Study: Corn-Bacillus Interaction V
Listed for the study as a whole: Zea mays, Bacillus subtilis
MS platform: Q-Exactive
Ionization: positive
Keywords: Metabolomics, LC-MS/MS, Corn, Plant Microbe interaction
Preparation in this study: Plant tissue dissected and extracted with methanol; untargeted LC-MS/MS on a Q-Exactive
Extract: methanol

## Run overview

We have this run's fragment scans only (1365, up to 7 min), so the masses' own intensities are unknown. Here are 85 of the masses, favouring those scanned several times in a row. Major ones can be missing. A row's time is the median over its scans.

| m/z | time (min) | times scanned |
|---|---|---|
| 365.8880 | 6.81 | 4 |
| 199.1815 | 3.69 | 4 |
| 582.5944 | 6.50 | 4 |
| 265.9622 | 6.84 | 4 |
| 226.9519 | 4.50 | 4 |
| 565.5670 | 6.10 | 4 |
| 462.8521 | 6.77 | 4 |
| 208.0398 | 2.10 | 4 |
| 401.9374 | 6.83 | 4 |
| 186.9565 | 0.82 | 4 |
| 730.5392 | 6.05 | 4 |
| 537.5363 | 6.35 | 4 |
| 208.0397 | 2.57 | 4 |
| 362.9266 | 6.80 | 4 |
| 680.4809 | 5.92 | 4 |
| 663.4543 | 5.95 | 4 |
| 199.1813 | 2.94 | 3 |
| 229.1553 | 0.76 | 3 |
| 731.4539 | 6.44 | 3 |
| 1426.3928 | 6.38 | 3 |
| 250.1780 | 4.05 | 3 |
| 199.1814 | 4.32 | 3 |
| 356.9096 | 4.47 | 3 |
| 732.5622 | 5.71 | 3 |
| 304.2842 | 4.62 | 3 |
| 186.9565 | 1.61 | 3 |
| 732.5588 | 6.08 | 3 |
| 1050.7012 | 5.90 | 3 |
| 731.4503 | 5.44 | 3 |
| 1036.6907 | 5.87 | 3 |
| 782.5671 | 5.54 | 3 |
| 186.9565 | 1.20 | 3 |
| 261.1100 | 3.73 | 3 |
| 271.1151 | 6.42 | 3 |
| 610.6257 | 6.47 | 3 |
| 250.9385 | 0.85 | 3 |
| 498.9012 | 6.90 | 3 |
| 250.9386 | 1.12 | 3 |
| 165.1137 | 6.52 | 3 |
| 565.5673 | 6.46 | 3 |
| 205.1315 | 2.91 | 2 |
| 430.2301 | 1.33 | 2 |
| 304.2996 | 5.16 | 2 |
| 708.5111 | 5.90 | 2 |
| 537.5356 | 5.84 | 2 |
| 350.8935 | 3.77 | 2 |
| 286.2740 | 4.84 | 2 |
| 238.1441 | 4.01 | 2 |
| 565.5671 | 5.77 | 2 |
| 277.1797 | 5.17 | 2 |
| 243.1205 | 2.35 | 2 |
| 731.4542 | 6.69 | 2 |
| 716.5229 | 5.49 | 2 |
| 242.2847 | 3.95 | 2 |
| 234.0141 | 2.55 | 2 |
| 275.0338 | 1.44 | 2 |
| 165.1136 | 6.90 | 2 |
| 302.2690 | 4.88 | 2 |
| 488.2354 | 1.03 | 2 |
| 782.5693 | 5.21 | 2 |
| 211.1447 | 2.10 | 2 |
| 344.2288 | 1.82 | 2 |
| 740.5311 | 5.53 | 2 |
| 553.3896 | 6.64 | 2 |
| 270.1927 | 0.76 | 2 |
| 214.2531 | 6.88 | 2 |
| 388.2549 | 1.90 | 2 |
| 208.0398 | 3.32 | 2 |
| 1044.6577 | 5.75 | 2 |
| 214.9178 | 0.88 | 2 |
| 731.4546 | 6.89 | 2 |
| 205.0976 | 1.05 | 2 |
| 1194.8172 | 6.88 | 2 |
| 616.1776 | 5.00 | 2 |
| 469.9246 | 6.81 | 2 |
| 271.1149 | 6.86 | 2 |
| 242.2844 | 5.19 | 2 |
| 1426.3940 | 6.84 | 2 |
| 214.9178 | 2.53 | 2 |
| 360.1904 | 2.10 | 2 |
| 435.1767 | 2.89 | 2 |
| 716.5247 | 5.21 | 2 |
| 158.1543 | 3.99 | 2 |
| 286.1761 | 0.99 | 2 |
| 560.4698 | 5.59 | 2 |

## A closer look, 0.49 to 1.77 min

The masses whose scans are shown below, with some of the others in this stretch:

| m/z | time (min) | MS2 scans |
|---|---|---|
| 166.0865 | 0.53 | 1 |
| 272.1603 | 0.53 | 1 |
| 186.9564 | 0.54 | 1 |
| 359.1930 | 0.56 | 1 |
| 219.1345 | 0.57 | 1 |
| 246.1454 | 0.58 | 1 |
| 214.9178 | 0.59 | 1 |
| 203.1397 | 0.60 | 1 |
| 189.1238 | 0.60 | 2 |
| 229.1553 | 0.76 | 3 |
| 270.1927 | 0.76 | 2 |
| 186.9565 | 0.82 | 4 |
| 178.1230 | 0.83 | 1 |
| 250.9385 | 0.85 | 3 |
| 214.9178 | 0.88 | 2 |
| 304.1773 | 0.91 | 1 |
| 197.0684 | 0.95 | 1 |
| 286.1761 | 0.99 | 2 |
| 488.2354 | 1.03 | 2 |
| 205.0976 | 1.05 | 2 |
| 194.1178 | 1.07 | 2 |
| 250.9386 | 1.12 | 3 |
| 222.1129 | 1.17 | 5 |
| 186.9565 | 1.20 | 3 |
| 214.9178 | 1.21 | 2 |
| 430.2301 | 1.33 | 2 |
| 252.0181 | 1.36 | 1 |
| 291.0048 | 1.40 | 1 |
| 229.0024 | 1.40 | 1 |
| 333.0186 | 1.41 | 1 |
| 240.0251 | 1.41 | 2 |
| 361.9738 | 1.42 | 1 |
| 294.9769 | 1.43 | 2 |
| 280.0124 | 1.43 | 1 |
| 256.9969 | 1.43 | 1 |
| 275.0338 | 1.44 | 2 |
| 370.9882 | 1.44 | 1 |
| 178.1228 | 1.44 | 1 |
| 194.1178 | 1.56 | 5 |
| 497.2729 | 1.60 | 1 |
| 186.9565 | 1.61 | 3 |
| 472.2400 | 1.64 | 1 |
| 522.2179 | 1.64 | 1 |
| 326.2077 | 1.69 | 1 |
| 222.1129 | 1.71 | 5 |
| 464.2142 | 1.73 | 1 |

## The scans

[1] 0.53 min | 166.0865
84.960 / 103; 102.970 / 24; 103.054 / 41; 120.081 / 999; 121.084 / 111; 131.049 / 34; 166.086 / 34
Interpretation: Level 2: Phenylalanine | C9H11NO2 | [M+H]+ | NC(Cc1ccccc1)C(=O)O.
Fragment ions:
  166.086 = C9H12NO2+ precursor
  131.049 = C9H7O+ loss of H2O + NH3
  120.081 = C8H10N+ loss of CH2O2
  103.054 = C8H7+ loss of CH5NO2

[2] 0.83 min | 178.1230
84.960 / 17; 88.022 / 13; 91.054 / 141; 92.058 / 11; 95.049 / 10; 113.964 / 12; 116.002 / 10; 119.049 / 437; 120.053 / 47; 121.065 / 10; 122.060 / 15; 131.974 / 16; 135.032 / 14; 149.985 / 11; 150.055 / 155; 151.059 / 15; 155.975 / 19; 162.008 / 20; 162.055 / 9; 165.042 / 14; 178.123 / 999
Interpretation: The ion is C11H16NO+.
Fragment ions:
  178.123 = C11H16NO+ precursor
  119.049 = C8H7O+ loss of C3H9N
  91.054 = C7H7+ loss of C4H9NO

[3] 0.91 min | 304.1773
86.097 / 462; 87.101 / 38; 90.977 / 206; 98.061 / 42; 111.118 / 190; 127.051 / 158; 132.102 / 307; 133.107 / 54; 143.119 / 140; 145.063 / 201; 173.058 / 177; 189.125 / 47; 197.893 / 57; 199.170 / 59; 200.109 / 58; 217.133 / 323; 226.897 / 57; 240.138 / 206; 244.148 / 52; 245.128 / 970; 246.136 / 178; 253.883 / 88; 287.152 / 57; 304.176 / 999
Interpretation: [M+H]+ of C15H21N5O2; a weak lead is N=C(N)NCCCC1NC(=O)C(Cc2ccccc2)NC1=O or something close to it.
Fragment ions:
  304.176 = C15H22N5O2+ precursor
  246.136 = C12H16N5O+ loss of C3H6O
  245.128 = C14H17N2O2+ loss of CH5N3
  240.138 = C14H16N4+•
  217.133 = C13H17N2O+ loss of C2H5N3O
  173.058 = C9H7N3O+•
  145.063 = C8H7N3+•
  132.102 = C6H14NO2+
  127.051 = C5H7N2O2+
  98.061 = C5H8NO+
  86.097 = C5H12N+

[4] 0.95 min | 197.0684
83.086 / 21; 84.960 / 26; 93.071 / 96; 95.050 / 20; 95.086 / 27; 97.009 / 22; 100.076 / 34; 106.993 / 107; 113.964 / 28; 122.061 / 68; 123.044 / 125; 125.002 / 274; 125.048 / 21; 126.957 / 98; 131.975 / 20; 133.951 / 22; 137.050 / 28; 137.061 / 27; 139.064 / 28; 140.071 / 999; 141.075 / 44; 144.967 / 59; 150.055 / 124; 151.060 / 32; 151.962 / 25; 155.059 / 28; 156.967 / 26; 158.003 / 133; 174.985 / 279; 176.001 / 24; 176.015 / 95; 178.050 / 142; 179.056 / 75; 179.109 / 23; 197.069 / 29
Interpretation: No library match. Formula: undetermined. Small ions: 140.071 C7H10NO2+, 123.044 C7H7O2+.

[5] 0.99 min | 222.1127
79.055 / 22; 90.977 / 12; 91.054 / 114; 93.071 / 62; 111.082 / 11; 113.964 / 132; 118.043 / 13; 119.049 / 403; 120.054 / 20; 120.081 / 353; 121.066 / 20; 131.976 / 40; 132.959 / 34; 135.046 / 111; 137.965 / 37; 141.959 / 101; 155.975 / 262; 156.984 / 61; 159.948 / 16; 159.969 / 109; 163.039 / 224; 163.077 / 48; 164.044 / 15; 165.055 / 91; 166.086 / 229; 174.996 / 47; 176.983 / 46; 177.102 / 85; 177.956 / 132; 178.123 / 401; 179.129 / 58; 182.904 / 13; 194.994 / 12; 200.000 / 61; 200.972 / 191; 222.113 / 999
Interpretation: Ion C12H16NO3+, likely [M+H]+ of C12H15NO3; structure open.
Fragment ions:
  222.113 = C12H16NO3+ precursor
  178.123 = C11H16NO+ loss of CO2
  166.086 = C9H12NO2+ loss of C3H4O
  165.055 = C9H9O3+ loss of C3H7N
  163.039 = C9H7O3+ loss of C3H9N
  120.081 = C8H10N+
  119.049 = C8H7O+
  93.071 = C7H9+
  91.054 = C7H7+
  79.055 = C6H7+

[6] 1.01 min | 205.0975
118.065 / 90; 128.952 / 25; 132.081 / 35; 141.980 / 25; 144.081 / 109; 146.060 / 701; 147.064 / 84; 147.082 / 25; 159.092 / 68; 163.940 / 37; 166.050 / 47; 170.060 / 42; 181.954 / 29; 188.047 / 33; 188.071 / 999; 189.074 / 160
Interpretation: Neutral formula C11H12N2O2 ([M+H]+); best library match Tryptophan, SMILES NC(Cc1c[nH]c2ccccc12)C(=O)O. Alternative with the same formula: O=C(O)CNCc1c[nH]c2ccccc12.
Fragment ions:
  188.071 = C11H10NO2+ loss of NH3
  170.060 = C11H8NO+ loss of H2O + NH3
  159.092 = C10H11N2+ loss of CH2O2
  146.060 = C9H8NO+ loss of C2H5NO
  144.081 = C10H10N+ loss of CH3NO2
  132.081 = C9H10N+ loss of C2H3NO2
  118.065 = C8H8N+ loss of C3H5NO2

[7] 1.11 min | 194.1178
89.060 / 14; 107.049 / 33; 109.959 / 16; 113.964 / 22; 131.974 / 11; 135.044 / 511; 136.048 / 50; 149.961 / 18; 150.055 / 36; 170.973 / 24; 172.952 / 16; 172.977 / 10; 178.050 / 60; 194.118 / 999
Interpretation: The ion is C11H16NO2+.
Fragment ions:
  194.118 = C11H16NO2+ precursor
  150.055 = C8H8NO2+ loss of C3H8
  135.044 = C8H7O2+ loss of C3H9N
  107.049 = C7H7O+ loss of C4H9NO

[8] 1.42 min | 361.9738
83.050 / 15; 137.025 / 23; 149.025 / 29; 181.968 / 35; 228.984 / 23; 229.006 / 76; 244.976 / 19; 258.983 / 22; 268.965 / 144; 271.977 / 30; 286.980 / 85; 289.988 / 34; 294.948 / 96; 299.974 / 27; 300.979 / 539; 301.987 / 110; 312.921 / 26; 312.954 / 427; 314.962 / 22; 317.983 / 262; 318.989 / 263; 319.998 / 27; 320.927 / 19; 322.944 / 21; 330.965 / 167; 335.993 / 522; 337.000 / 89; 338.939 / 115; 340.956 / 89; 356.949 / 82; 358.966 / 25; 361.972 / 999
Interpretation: Reads as inorganic or metal-containing ion.

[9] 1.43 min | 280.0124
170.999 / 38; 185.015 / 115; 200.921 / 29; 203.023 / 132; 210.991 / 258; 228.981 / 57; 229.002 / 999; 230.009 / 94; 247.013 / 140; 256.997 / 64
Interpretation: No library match. Candidate ion formulas, none certain: C8H10NO8S+, score 0.35.

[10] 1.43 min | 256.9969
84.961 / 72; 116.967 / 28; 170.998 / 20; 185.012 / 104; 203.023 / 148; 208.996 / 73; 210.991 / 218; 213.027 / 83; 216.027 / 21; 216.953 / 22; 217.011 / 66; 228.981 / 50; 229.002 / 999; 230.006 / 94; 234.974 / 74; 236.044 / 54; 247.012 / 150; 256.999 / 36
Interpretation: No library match. Formula: undetermined. Precursor loses CO to 229.002, CH2O2 to 210.991.

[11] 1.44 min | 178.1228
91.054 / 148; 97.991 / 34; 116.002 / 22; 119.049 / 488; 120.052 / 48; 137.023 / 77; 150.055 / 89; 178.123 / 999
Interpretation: The ion is C11H16NO+.
Fragment ions:
  178.123 = C11H16NO+ precursor
  119.049 = C8H7O+ loss of C3H9N
  91.054 = C7H7+ loss of C4H9NO

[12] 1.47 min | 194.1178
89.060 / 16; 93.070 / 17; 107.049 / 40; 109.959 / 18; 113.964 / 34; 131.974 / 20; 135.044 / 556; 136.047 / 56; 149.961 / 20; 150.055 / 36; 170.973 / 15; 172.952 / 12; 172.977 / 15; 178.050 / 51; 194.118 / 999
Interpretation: The ion is C11H16NO2+.
Fragment ions:
  194.118 = C11H16NO2+ precursor
  150.055 = C8H8NO2+ loss of C3H8
  135.044 = C8H7O2+ loss of C3H9N
  107.049 = C7H7O+ loss of C4H9NO

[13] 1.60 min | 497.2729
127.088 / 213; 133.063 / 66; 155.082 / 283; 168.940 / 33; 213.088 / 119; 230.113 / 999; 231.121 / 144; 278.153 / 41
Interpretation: [M+H]+ of C22H36N6O7; a weak lead is CCC(C)C(NC(=O)C1CCCN1C(=O)CN)C(=O)N1CCCC1C(=O)NC(CC(N)=O)C(=O)O or something close to it.
Fragment ions:
  231.121 = C7H15N6O3+
  230.113 = C9H16N3O4+
  213.088 = C10H9N6+
  155.082 = C7H11N2O2+

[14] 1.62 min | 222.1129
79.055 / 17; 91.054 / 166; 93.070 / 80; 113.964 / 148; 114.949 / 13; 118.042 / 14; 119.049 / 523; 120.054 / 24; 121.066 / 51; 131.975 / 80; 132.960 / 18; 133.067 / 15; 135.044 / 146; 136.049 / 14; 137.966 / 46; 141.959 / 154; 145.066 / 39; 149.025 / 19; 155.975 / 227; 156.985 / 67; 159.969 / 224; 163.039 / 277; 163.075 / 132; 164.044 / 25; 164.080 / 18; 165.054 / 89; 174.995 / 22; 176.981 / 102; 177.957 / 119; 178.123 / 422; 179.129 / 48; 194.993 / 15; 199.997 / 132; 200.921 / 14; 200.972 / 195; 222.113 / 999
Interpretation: The ion is C12H16NO3+.
Fragment ions:
  222.113 = C12H16NO3+ precursor
  178.123 = C11H16NO+ loss of CO2
  165.054 = C9H9O3+ loss of C3H7N
  163.075 = C10H11O2+ loss of C2H5NO
  163.039 = C9H7O3+ loss of C3H9N
  135.044 = C8H7O2+ loss of C4H9NO
  119.049 = C8H7O+
  93.070 = C7H9+
  91.054 = C7H7+

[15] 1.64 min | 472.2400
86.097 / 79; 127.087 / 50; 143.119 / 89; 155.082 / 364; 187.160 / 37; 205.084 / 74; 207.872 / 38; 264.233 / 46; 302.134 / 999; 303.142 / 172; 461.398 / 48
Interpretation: Ion C20H34N5O8+, likely [M+H]+ of C20H33N5O8; structure open.

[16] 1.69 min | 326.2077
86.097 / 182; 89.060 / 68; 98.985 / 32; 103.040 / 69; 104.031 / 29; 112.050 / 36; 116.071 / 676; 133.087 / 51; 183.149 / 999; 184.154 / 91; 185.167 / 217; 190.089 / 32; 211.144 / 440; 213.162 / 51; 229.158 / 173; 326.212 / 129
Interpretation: Ion C16H28N3O4+, likely [M+H]+ of C16H27N3O4; structure open.
Fragment ions:
  229.158 = C14H19N3+•
  211.144 = C11H19N2O2+
  183.149 = C10H19N2O+
  116.071 = C5H10NO2+
  103.040 = C4H7O3+
  86.097 = C5H12N+
Ranked candidates for C16H27N3O4 [M+H]+:
  Pro-Ile-Pro, CCC(C)C(NC(=O)C1CCCN1)C(=O)N1CCCC1C(=O)O, p=47%
  Pro-Leu-Pro, CC(C)CC(NC(=O)C1CCCN1)C(=O)N1CCCC1C(=O)O, p=14%
  none of these, p=39%

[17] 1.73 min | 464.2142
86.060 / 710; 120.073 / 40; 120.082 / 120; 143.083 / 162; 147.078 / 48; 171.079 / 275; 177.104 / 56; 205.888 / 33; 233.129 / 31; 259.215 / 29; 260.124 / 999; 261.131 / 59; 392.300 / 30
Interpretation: Ion C21H30N5O7+, likely [M+H]+ of C21H29N5O7; structure open.
Fragment ions:
  260.124 = C10H18N3O5+
  171.079 = C10H9N3+•
  120.082 = C8H10N+
  86.060 = C4H8NO+
Ranked candidates for C21H29N5O7 [M+H]+:
  CC(NC(=O)CNC(=O)C1CC(O)CN1C(=O)C(Cc1ccccc1)NC(=O)CN)C(=O)O (in silico), p=22%
  none of these, p=78%

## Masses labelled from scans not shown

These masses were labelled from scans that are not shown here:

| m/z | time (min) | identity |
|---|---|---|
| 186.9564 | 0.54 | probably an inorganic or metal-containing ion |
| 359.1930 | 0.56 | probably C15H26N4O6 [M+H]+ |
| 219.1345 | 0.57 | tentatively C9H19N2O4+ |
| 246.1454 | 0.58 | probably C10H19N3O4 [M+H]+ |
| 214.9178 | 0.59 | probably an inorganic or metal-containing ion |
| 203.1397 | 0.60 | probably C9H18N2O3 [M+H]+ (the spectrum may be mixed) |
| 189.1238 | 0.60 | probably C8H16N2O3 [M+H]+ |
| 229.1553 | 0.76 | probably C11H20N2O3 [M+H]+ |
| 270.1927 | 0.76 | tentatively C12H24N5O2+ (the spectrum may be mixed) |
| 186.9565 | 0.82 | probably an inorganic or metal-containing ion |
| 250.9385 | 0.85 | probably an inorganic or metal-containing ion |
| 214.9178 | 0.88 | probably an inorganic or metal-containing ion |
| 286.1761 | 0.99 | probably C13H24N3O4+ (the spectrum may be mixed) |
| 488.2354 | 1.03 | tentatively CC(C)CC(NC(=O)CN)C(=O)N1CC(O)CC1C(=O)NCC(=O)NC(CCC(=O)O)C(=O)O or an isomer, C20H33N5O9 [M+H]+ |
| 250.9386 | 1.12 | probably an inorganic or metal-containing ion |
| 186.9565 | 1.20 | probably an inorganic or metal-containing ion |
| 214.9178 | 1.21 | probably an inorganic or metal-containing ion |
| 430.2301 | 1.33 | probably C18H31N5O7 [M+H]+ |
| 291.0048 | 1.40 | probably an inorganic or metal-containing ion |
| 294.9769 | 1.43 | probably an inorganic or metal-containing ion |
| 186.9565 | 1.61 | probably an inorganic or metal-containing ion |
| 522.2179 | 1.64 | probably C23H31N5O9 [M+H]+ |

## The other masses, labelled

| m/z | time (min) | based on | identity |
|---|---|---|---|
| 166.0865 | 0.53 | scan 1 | putatively Phenylalanine, C9H11NO2 [M+H]+ |
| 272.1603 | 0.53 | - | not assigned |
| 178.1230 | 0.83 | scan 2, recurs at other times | C11H16NO+ (perhaps background, or a peak's tail) |
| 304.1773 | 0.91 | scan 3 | tentatively N=C(N)NCCCC1NC(=O)C(Cc2ccccc2)NC1=O or an isomer, C15H21N5O2 [M+H]+ |
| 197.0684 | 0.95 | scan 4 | not assigned |
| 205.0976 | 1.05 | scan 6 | putatively Tryptophan or an isomer, C11H12N2O2 [M+H]+ |
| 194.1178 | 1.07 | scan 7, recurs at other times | C11H16NO2+ (perhaps background, or a peak's tail) |
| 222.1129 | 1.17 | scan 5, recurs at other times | probably C12H15NO3 [M+H]+ (perhaps background, or a peak's tail) |
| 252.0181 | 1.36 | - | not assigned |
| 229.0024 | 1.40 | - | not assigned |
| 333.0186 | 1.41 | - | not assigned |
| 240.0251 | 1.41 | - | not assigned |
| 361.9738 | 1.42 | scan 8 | probably an inorganic or metal-containing ion |
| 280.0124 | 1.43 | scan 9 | not assigned |
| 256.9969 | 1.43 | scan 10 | not assigned |
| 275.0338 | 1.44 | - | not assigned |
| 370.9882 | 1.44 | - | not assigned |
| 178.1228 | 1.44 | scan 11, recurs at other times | C11H16NO+ (perhaps background, or a peak's tail) |
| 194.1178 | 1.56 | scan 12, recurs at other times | C11H16NO2+ (perhaps background, or a peak's tail) |
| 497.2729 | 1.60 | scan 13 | tentatively CCC(C)C(NC(=O)C1CCCN1C(=O)CN)C(=O)N1CCCC1C(=O)NC(CC(N)=O)C(=O)O or an isomer, C22H36N6O7 [M+H]+ |
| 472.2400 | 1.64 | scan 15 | probably C20H33N5O8 [M+H]+ |
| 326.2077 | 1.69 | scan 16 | probably C16H27N3O4 [M+H]+ |
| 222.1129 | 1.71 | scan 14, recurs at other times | C12H16NO3+ (perhaps background, or a peak's tail) |
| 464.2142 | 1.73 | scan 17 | probably C21H29N5O7 [M+H]+ |